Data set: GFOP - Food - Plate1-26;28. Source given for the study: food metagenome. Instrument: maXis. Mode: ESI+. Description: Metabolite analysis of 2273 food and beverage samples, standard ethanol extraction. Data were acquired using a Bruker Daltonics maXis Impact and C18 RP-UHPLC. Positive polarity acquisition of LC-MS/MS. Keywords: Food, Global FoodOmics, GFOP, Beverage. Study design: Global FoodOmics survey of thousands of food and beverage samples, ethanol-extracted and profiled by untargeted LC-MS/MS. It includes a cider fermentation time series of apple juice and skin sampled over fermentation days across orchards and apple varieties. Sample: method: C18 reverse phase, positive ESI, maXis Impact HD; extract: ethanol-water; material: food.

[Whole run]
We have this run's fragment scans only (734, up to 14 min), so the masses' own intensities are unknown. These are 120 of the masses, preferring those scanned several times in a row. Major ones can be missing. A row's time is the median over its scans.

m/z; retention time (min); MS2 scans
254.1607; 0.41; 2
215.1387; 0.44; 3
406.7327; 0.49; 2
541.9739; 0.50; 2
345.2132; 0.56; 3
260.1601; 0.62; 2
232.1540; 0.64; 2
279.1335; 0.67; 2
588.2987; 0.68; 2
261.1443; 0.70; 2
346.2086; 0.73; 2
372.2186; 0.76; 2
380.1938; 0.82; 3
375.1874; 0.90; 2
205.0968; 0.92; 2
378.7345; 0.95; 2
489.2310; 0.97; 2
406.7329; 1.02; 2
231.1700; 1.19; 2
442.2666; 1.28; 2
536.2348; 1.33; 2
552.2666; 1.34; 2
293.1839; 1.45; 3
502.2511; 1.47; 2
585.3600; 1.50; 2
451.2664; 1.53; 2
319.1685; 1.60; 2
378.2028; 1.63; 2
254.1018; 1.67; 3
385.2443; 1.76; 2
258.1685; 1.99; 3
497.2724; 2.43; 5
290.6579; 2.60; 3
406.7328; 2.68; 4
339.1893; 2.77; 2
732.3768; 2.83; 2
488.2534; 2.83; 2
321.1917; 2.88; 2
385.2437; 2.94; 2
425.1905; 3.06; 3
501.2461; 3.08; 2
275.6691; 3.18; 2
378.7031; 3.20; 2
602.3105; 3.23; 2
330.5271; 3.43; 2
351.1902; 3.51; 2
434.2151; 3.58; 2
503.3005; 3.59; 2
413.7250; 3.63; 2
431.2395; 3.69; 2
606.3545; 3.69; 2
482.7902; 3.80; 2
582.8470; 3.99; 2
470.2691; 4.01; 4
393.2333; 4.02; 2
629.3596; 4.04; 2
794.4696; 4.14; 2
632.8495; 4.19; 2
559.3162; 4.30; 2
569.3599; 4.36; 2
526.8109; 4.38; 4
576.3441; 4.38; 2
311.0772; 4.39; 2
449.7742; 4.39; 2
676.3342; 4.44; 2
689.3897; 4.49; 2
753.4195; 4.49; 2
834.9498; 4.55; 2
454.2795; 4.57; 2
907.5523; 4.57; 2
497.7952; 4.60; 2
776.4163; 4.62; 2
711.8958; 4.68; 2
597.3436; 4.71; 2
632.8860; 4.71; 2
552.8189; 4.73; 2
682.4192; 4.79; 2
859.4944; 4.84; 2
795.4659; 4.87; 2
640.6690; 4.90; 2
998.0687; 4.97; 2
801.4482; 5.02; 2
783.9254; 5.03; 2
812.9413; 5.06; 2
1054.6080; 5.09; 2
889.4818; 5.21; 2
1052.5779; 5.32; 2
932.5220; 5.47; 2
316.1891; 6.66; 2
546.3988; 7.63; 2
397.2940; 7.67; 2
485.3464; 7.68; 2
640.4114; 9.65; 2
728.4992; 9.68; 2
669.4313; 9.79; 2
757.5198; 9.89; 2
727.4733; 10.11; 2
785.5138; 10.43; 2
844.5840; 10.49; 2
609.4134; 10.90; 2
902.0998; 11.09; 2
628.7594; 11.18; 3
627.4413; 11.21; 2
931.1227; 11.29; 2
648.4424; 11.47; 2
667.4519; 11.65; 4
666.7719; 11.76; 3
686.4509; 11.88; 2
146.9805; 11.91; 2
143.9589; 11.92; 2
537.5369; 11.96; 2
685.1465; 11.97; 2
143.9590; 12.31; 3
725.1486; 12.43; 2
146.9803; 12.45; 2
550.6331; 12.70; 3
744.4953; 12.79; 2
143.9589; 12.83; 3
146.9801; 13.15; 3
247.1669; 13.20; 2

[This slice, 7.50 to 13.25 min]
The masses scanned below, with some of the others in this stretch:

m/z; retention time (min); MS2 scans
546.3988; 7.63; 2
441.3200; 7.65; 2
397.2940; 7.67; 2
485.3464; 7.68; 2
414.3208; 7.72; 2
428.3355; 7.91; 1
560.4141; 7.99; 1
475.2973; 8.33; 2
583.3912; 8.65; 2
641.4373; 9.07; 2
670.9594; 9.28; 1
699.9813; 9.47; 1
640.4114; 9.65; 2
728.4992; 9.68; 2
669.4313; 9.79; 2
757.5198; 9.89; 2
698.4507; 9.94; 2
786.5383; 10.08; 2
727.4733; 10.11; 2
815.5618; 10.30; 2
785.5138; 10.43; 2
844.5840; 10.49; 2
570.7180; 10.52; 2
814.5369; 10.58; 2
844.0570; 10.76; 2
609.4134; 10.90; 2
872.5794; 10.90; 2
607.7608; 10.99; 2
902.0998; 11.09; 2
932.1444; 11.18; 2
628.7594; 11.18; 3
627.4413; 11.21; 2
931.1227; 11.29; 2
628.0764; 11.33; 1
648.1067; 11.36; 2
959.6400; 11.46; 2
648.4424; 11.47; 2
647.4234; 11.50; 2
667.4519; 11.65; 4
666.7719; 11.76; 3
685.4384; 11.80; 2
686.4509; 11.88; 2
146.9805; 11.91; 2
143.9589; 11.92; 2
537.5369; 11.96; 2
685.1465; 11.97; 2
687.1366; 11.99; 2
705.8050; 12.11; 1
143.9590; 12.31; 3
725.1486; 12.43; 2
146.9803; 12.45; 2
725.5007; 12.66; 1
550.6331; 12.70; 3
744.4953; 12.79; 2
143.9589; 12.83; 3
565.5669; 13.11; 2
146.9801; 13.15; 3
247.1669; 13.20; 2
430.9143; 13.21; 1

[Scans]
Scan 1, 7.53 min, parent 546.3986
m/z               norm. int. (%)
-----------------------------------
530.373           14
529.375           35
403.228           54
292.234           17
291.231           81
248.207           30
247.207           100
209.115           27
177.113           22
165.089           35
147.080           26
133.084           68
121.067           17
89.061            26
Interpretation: Ion formula probably C29H56NO8+. This scan alone may not settle the call.

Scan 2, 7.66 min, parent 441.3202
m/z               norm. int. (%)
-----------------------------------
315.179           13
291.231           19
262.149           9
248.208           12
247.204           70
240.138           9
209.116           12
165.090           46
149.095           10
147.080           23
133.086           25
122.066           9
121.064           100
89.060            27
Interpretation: Tentatively CCCCCCCCCc1ccc(OCCOCCOCCOCCOCCO)cc1 or a related isomer (C25H44O6, [M+H]+). Class: Phenol ethers.
Annotated peaks:
- 315.179: C16H27O6+
- 291.231: C19H31O2+
- 247.204: C17H27O+
- 209.116: C12H17O3+
- 165.090: C10H13O2+
- 147.080: C10H11O+
- 121.064: C8H9O+
Structure candidates for C25H44O6 [M+H]+, most likely first:
- CCCCCCCCCc1ccc(OCCOCCOCCOCCOCCO)cc1 (21%)
- CCCCCCC(C)(C)c1ccc(OCCOCCOCCOCCOCCO)cc1 (9%)
- CCC(C)CCC(CC)c1ccc(OCCOCCOCCOCCOCCO)cc1 (4%)
- none of these (66%)

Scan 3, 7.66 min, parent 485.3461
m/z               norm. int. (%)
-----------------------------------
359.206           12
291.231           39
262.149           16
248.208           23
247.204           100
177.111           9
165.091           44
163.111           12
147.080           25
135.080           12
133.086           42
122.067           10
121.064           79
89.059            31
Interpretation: C27H49O7+; most likely C27H48O7 as [M+H]+. No structure assigned. Class: Phenol ethers.
Annotated peaks:
- 359.206: C18H31O7+
- 291.231: C19H31O2+
- 247.204: C17H27O+
- 165.091: C10H13O2+
- 163.111: C11H15O+
- 147.080: C10H11O+
- 135.080: C9H11O+
- 121.064: C8H9O+
Structure candidates for C27H48O7 [M+H]+, most likely first:
- CCCCCCCCCc1ccc(OCCOCCOCCOCCOCCOCCO)cc1 (44%)
- CCCCCCC(C)(C)c1ccc(OCCOCCOCCOCCOCCOCCO)cc1 (11%)
- CCCCCCCCCc1ccccc1OCCOCCOCCOCCOCCOCCO (9%)
- CCC(C)CCC(CC)c1ccc(OCCOCCOCCOCCOCCOCCO)cc1 (5%)
- none of these (31%)

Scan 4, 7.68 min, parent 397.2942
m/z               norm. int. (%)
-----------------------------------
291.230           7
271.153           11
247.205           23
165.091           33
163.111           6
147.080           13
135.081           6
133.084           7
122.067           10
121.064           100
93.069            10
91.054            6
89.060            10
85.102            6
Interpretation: C23H41O5+; most likely C23H40O5 as [M+H]+. No structure assigned.
Annotated peaks:
- 291.230: C19H31O2+
- 271.153: C14H23O5+
- 247.205: C17H27O+
- 165.091: C10H13O2+
- 163.111: C11H15O+
- 147.080: C10H11O+
- 135.081: C9H11O+
- 121.064: C8H9O+
- 93.069: C7H9+
- 91.054: C7H7+
- 85.102: C6H13+
Structure candidates for C23H40O5 [M+H]+, most likely first:
- CCCCCCC(C)(C)c1ccc(OCCOCCOCCOCCO)cc1 (25%)
- nonoxynol 4, CCCCCCCCCc1ccc(OCCOCCOCCOCCO)cc1 (19%)
- none of these (56%)

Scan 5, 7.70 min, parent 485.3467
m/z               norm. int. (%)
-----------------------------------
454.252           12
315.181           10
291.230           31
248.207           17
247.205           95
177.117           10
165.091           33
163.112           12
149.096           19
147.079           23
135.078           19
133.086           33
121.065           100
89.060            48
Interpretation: Tentatively CCCCCCCCCc1ccc(OCCOCCOCCOCCOCCOCCO)cc1 or a related isomer (C27H48O7, [M+H]+). Class: Benzene and substituted derivatives.
Annotated peaks:
- 315.181: C16H27O6+
- 291.230: C19H31O2+
- 247.205: C17H27O+
- 165.091: C10H13O2+
- 163.112: C11H15O+
- 149.096: C10H13O+
- 121.065: C8H9O+
Structure candidates for C27H48O7 [M+H]+, most likely first:
- CCCCCCCCCc1ccc(OCCOCCOCCOCCOCCOCCO)cc1 (12%)
- CCCCCCC(C)(C)c1ccc(OCCOCCOCCOCCOCCOCCO)cc1 (12%)
- none of these (76%)

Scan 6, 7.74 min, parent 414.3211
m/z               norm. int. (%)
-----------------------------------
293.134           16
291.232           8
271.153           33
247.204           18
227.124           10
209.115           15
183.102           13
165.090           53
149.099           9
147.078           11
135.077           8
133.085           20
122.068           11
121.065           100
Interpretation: Comes out with scan 4, and the two masses fit one molecule, C23H40O5, as [M+H]+ there and [M+NH4]+ here. From this scan alone: Candidate ion formulas, none certain: C23H44NO5+ 0.60. Under C23H44NO5+: peaks explained: 271.153 C14H23O5+, 183.102 C10H15O3+, 165.090 C10H13O2+, 121.065 C8H9O+.

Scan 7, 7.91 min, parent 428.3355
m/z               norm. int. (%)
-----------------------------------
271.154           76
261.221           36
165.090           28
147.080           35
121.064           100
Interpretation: C24H46NO5+; most likely C24H42O5 as [M+NH4]+. No structure assigned.
Annotated peaks:
- 271.154: C14H23O5+
- 165.090: C10H13O2+
- 147.080: C10H11O+
- 121.064: C8H9O+
Structure candidates for C24H42O5 [M+NH4]+, most likely first:
- CCCCCCCCCCc1ccc(OCCOCCOCCOCCO)cc1 (in silico) (13%)
- CCOCCOCCOCCOCCOc1ccc(C(C)(C)CC(C)(C)C)cc1 (4%)
- CCCCCCCCCc1ccc(OCCOCCOCCOCCOC)cc1 (4%)
- none of these (79%)

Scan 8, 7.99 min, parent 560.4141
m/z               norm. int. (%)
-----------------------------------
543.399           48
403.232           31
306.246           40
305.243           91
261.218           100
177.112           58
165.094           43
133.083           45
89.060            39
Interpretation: Ion formula probably C30H58NO8+. This scan alone may not settle the call. Some main peaks are unassigned, so the spectrum may be mixed.

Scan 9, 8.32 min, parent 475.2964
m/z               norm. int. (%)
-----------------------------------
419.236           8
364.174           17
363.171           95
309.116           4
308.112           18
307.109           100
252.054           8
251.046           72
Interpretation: C28H44O4P+; most likely C28H43O4P as [M+H]+. No structure assigned. Class: Organic phosphoric acids and derivatives.
Annotated peaks:
- 419.236: C24H36O4P+ (C4H8 lost)
- 363.171: C20H28O4P+
- 307.109: C16H20O4P+
- 251.046: C12H12O4P+

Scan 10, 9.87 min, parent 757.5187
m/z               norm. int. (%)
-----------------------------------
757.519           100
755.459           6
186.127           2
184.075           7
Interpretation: Ion formula probably C41H75NO9P+. What was isolated is the M+1 isotope of that ion.

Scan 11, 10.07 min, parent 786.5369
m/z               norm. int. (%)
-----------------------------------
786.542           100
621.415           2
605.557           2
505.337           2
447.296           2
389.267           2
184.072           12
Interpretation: Ion formula probably C46H77NO7P+. This scan alone may not settle the call.
Annotated peaks:
- 786.542: C46H77NO7P+ precursor
- 389.267: C24H37O4+
- 184.072: C5H15NO4P+

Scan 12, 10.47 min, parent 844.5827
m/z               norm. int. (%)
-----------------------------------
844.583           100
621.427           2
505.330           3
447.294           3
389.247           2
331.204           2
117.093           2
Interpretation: Ion formula probably C49H83NO8P+.
Annotated peaks:
- 844.583: C49H83NO8P+ precursor
- 621.427: C36H62O6P+
- 389.247: C27H33O2+

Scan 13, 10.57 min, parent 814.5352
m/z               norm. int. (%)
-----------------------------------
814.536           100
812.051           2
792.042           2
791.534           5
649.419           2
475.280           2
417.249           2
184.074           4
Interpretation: Ion formula probably C45H78NNaO8P+.
Annotated peaks:
- 814.536: C45H78NNaO8P+ precursor
- 184.074: C5H15NO4P+

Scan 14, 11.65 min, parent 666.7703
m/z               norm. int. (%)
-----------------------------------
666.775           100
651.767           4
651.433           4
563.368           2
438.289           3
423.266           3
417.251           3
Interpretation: Likely inorganic or metal-containing ion. This scan alone may not settle the call.

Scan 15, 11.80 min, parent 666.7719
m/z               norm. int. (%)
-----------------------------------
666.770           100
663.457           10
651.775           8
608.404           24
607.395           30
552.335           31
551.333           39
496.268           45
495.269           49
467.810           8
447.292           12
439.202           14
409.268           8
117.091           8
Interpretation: Likely inorganic or metal-containing ion. This scan alone may not settle the call.

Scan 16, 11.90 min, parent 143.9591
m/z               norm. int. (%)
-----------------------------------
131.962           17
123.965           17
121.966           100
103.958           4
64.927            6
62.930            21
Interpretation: Likely inorganic or metal-containing ion.

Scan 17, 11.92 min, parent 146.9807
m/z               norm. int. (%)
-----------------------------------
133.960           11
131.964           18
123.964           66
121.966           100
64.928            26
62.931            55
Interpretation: Likely inorganic or metal-containing ion.

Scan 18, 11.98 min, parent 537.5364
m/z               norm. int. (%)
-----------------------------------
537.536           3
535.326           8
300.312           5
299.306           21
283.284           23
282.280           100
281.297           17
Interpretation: Ion formula probably C34H69N2O2+. This scan alone may not settle the call.

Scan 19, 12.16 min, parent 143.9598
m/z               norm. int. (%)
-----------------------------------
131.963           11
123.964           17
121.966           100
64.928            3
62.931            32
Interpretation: Likely inorganic or metal-containing ion.

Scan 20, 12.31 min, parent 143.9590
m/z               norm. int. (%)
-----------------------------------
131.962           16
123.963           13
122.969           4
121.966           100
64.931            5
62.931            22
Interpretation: Likely inorganic or metal-containing ion.

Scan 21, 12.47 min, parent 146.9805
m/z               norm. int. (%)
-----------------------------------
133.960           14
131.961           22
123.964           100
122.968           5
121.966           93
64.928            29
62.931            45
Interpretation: Likely inorganic or metal-containing ion.

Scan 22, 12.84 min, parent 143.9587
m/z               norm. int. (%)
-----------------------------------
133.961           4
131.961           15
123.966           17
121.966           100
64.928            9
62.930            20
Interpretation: Likely inorganic or metal-containing ion.

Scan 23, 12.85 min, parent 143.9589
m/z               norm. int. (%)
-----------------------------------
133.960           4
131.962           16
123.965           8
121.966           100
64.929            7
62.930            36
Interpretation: Likely inorganic or metal-containing ion.

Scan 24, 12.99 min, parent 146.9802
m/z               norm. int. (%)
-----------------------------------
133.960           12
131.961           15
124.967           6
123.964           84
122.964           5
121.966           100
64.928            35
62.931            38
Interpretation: Likely inorganic or metal-containing ion.

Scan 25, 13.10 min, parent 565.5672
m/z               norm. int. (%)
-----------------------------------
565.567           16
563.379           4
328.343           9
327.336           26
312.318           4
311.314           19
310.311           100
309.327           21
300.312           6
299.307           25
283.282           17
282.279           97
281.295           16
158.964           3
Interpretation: Tentatively N-[2-(hexadecanoylamino)ethyl]octadecanamide, CCCCCCCCCCCCCCCCCC(=O)NCCNC(=O)CCCCCCCCCCCCCCC or a related isomer (C36H72N2O2, [M+H]+). Class: Fatty Acyls.
Annotated peaks:
- 565.567: C36H73N2O2+ precursor
- 327.336: C20H43N2O+
- 310.311: C20H40NO+
- 309.327: C20H41N2+
- 282.279: C18H36NO+
- 281.295: C18H37N2+

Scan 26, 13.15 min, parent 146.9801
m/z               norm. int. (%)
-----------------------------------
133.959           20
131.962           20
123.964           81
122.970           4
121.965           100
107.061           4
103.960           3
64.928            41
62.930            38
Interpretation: Likely inorganic or metal-containing ion.

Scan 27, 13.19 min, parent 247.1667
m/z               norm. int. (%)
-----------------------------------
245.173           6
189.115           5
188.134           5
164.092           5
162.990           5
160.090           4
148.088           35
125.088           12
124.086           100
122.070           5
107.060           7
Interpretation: Ion formula probably C12H19N6+. This scan alone may not settle the call.
Annotated peaks:
- 164.092: C7H10N5+ (C5H9N lost)
- 124.086: C6H10N3+
- 107.060: C6H7N2+

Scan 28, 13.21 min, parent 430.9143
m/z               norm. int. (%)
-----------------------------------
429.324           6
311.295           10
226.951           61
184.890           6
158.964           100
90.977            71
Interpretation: Likely salt cluster ion.

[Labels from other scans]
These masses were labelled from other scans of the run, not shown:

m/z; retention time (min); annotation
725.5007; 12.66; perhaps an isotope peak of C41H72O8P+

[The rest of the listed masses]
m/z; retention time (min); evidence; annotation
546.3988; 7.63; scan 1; tentatively C29H56NO8+
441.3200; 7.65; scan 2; tentatively CCCCCCCCCc1ccc(OCCOCCOCCOCCOCCO)cc1 or an isomer, C25H44O6 [M+H]+, usually a lab contaminant
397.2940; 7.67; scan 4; probably C23H40O5 [M+H]+
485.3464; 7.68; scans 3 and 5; tentatively CCCCCCCCCc1ccc(OCCOCCOCCOCCOCCOCCO)cc1 or an isomer, C27H48O7 [M+H]+, usually a lab contaminant
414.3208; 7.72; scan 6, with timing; probably [M+NH4]+ of the molecule that gives 397.2940 (C23H40O5)
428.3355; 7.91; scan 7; probably C24H42O5 [M+NH4]+
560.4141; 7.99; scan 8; tentatively C30H58NO8+ (the spectrum may be mixed)
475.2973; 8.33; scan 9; probably C28H43O4P [M+H]+
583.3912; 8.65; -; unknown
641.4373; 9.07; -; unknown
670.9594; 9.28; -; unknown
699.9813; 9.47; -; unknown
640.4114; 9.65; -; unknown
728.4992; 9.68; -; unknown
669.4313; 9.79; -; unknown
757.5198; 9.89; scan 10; perhaps an isotope peak of C41H75NO9P+
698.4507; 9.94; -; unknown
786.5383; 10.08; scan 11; tentatively C46H77NO7P+
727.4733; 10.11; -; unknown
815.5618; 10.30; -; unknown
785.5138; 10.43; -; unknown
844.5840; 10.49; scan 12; tentatively C49H83NO8P+
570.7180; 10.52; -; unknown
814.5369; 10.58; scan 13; tentatively C45H78NNaO8P+
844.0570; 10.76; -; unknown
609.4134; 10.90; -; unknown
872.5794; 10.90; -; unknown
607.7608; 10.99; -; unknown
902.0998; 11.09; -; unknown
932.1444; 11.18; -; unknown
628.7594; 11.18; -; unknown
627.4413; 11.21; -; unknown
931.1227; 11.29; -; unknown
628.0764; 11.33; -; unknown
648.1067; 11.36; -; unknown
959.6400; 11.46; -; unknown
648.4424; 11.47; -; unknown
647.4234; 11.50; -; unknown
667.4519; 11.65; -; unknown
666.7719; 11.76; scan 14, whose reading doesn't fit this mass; unknown
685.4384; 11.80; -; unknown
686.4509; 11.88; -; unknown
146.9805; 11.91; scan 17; probably an inorganic or metal-containing ion
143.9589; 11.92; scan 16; probably an inorganic or metal-containing ion
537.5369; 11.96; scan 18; tentatively C34H69N2O2+
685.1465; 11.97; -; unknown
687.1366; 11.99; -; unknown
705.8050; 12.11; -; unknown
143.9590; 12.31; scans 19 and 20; probably an inorganic or metal-containing ion
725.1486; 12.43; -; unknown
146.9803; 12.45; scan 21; probably an inorganic or metal-containing ion
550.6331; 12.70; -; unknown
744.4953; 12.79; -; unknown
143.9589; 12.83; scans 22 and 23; probably an inorganic or metal-containing ion
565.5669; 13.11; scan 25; tentatively N-[2-(hexadecanoylamino)ethyl]octadecanamide or an isomer, C36H72N2O2 [M+H]+, usually a lab contaminant
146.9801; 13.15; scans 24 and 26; probably an inorganic or metal-containing ion
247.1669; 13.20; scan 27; tentatively C12H19N6+
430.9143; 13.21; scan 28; probably a salt cluster ion

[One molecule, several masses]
- At 7.67 min, 2 masses probably come from one molecule, C23H40O5: 397.2940 [M+H]+ and 414.3208 [M+NH4]+.